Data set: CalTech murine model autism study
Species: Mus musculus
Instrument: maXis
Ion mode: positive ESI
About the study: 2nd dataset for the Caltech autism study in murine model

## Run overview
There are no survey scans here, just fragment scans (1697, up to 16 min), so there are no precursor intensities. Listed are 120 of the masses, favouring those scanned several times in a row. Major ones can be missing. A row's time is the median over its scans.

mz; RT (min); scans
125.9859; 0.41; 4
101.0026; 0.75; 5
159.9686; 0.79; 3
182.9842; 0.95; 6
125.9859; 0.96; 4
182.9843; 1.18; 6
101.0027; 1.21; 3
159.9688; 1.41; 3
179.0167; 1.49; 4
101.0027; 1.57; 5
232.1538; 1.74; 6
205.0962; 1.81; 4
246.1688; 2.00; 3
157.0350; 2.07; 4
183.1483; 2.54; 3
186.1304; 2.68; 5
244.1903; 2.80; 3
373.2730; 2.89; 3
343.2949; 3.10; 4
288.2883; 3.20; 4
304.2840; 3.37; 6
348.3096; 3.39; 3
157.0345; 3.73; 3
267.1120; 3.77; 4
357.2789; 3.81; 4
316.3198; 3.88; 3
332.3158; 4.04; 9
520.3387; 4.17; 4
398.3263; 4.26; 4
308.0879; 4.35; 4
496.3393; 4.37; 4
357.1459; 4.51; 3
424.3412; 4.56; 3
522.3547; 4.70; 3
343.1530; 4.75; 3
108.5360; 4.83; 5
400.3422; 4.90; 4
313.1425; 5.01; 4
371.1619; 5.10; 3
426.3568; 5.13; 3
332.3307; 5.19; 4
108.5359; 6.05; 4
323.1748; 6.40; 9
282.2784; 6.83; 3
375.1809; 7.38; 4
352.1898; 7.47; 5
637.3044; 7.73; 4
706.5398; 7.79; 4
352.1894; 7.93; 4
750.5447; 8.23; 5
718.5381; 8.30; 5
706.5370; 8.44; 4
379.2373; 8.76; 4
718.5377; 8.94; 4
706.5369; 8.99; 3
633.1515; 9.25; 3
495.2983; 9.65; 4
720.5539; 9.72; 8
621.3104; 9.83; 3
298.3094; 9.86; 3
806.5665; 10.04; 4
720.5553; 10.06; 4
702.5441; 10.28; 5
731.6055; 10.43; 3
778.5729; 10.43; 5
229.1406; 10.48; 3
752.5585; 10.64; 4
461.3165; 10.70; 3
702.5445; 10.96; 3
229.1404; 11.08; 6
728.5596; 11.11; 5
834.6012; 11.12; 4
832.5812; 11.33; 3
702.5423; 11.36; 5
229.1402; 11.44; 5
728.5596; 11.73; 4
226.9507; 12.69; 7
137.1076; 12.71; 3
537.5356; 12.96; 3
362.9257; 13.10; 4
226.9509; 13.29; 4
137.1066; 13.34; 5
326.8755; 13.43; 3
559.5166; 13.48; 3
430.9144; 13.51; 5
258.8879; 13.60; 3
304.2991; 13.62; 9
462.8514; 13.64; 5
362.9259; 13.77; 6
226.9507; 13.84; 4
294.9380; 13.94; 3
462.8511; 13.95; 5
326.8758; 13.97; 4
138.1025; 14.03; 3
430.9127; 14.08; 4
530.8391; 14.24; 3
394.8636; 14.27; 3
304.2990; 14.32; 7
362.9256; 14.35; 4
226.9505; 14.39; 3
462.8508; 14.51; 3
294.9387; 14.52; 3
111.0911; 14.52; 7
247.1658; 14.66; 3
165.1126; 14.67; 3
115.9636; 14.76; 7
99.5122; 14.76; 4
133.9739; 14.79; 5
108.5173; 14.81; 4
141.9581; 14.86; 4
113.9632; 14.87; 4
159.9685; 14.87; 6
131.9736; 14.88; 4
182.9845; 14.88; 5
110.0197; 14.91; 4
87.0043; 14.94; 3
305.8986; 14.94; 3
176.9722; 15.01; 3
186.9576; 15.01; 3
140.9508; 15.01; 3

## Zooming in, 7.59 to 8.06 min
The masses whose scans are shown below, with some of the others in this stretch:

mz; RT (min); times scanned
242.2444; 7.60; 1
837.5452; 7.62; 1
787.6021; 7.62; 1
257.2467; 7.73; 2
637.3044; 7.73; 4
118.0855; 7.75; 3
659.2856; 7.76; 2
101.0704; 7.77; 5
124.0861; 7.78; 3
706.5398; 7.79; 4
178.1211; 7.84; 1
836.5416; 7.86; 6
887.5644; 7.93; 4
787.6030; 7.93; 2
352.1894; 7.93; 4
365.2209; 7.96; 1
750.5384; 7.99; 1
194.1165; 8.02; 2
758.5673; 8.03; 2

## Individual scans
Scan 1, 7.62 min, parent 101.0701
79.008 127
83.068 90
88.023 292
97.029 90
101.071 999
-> Ion formula probably C4H9N2O+. A better scan would help confirm this.

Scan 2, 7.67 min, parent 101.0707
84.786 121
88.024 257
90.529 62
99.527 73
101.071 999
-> Ion formula probably C4H9N2O+. A better scan would help confirm this.

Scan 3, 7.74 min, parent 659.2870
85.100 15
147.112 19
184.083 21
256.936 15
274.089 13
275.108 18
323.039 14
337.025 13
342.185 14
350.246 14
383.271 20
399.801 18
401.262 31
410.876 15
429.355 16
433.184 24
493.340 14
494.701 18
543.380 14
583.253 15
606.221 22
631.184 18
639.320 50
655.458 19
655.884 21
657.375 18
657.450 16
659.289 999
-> No formula scored well. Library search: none.

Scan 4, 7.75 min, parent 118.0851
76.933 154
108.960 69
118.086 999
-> Ion formula probably C5H12NO2+. A better scan would help confirm this.

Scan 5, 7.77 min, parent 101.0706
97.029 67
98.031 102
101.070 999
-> Ion formula probably C4H9N2O+. A better scan would help confirm this.

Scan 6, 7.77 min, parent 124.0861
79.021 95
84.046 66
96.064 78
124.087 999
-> Ion formula probably C6H10N3+. A better scan would help confirm this.

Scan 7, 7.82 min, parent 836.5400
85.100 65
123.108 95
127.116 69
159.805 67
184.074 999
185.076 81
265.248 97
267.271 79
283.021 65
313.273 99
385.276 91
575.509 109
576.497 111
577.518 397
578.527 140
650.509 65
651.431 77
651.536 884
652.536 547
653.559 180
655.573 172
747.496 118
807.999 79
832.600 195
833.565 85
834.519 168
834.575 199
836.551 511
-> Level 3: PS 40:6 | C46H78NO10P | [M+H]+. Sum composition; the individual chains are not resolved.
Annotated peaks:
85.100 = C6H13+
313.273 = C19H37O3+
576.497 = C36H66NO4+
577.518 = C37H69O4+
747.496 = C43H72O8P+
836.551 = C46H79NO10P+ (precursor)

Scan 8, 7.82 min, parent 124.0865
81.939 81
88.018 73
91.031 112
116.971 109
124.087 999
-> Ion formula probably C6H10N3+. A better scan would help confirm this.

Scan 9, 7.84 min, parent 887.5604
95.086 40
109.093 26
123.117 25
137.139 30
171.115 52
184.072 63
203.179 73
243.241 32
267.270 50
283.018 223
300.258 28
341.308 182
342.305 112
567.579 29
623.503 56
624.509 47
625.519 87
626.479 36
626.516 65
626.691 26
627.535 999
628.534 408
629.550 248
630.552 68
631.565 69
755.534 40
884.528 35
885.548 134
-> Likely the lipid PI 38:4 (C47H83O13P, [M+H]+). A better scan would help confirm this. Estimated probability 0.73.
Annotated peaks:
95.086 = C7H11+
203.179 = C15H23+
267.270 = C18H35O+
627.535 = C41H71O4+
629.550 = C41H73O4+
631.565 = C41H75O4+

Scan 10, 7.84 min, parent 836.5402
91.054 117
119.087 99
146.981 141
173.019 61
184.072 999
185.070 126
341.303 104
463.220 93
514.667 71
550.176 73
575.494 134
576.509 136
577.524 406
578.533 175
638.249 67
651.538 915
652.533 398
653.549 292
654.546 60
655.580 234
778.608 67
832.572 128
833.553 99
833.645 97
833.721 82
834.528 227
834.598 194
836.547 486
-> Ion C46H79NO10P+, likely [M+H]+ of C46H78NO10P; structure open. Estimated probability 0.89.
Annotated peaks:
91.054 = C7H7+
184.072 = C5H15NO4P+
341.303 = C21H41O3+
463.220 = C25H36O6P+
578.533 = C40H68NO+
653.549 = C43H73O4+
836.547 = C46H79NO10P+ (precursor)

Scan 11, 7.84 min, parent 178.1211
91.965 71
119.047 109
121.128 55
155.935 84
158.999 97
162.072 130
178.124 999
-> The ion is C11H16NO+. A better scan would help confirm this.

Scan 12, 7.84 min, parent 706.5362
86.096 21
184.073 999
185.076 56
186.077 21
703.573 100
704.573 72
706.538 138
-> phosphatidylcholine; PC 30:0; C38H76NO8P; [M+H]+.
Annotated peaks:
184.073 = C5H15NO4P+
706.538 = C38H77NO8P+ (precursor)

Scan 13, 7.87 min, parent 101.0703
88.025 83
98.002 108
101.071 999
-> Ion formula probably C4H9N2O+. A better scan would help confirm this.

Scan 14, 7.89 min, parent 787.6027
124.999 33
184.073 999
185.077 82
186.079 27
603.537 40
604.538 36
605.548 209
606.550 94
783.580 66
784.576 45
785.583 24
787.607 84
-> The ion is C44H85NO8P+. Estimated probability 0.96. Likely class: Glycerophospholipids. The selected precursor is its M+1 isotope peak.

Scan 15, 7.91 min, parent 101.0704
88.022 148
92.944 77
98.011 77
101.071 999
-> The ion is C4H9N2O+. A better scan would help confirm this.

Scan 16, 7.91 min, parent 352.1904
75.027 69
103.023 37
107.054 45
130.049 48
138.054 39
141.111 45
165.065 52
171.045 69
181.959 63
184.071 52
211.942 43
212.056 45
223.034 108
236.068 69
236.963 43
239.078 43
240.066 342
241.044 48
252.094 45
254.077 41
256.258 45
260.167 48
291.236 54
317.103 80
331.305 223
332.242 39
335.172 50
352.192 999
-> Ion formula probably C22H26NO3+.

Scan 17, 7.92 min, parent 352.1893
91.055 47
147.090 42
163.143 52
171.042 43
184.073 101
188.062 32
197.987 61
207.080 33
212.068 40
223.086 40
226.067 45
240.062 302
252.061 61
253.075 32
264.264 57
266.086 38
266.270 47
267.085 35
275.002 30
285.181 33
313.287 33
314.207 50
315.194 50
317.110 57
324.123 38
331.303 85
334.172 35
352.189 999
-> No formula scored well. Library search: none.

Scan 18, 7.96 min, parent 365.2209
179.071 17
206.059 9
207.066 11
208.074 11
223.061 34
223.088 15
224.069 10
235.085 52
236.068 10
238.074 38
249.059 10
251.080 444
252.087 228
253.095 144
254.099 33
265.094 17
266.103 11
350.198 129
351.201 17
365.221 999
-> Tentatively 1-(methylamino)-4-(octylamino)anthracene-9,10-dione, CCCCCCCCNc1ccc(NC)c2c1C(=O)c1ccccc1C2=O or a related isomer (C23H28N2O2, [M+H]+). Estimated probability 0.52. Likely class: Anthracenes.
Annotated peaks:
235.085 = C15H11N2O+
251.080 = C15H11N2O2+
253.095 = C15H13N2O2+
365.221 = C23H29N2O2+ (precursor)
Possible structures for C23H28N2O2 [M+H]+ (probability):
1-(methylamino)-4-(octylamino)anthracene-9,10-dione, CCCCCCCCNc1ccc(NC)c2c1C(=O)c1ccccc1C2=O (19%)
1-(2-ethylhexylamino)-4-(methylamino)anthracene-9,10-dione, CCCCC(CC)CNc1ccc(NC)c2c1C(=O)c1ccccc1C2=O (19%)
other (62%)

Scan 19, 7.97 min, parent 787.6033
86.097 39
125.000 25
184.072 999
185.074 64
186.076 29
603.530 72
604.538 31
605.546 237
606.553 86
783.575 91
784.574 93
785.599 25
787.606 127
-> The ion is C44H85NO8P+. Estimated probability 0.91. Likely class: Glycerophospholipids. The selected precursor is its M+1 isotope peak.

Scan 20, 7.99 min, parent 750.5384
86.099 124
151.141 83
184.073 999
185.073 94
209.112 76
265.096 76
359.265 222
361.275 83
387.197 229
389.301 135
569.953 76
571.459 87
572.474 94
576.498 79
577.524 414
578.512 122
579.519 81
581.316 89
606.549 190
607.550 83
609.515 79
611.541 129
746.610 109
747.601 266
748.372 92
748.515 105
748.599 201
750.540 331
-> Level 4: C43H77NO7P+.
Annotated peaks:
184.073 = C5H15NO4P+
265.096 = C14H18O3P+
389.301 = C25H41O3+
576.498 = C36H66NO4+
578.512 = C36H68NO4+
611.541 = C41H71O3+
750.540 = C43H77NO7P+ (precursor)

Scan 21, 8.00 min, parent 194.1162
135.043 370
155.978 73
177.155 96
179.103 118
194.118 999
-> The ion is C11H16NO2+. A better scan would help confirm this. Estimated probability 0.91.
Annotated peaks:
135.043 = C8H7O2+
194.118 = C11H16NO2+ (precursor)

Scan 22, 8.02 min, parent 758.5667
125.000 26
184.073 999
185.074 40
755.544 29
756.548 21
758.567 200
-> [M+H]+ of PC 34:2, C42H80NO8P (rule-based lipid annotation).
Annotated peaks:
184.073 = C5H15NO4P+
758.567 = C42H81NO8P+ (precursor)

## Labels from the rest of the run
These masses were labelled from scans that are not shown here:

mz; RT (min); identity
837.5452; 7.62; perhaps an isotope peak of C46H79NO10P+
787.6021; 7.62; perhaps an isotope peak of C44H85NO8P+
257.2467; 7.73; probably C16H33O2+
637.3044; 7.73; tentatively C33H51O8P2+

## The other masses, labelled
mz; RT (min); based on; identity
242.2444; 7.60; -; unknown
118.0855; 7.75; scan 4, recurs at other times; tentatively C5H12NO2+ (perhaps background, or a peak's tail)
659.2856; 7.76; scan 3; unknown
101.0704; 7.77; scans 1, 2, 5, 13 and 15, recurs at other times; tentatively C4H9N2O+ (perhaps background, or a peak's tail)
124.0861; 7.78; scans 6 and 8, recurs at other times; tentatively C6H10N3+ (perhaps background, or a peak's tail)
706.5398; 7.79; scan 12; PC 30:0, C38H76NO8P [M+H]+
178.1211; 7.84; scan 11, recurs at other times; probably C11H16NO+ (perhaps background, or a peak's tail)
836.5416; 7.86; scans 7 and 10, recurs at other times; PS 40:6, C46H78NO10P [M+H]+ (perhaps background, or a peak's tail)
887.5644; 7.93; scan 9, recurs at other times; likely PI 38:4, C47H83O13P [M+H]+ (perhaps background, or a peak's tail)
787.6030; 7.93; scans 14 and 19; perhaps an isotope peak of C44H85NO8P+
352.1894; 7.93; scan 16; tentatively C22H26NO3+
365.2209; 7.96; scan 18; tentatively 1-(methylamino)-4-(octylamino)anthracene-9,10-dione or an isomer, C23H28N2O2 [M+H]+, usually a lab contaminant
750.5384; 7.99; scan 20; C43H77NO7P+
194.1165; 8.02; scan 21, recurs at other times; probably C11H16NO2+ (perhaps background, or a peak's tail)
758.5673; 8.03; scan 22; PC 34:2, C42H80NO8P [M+H]+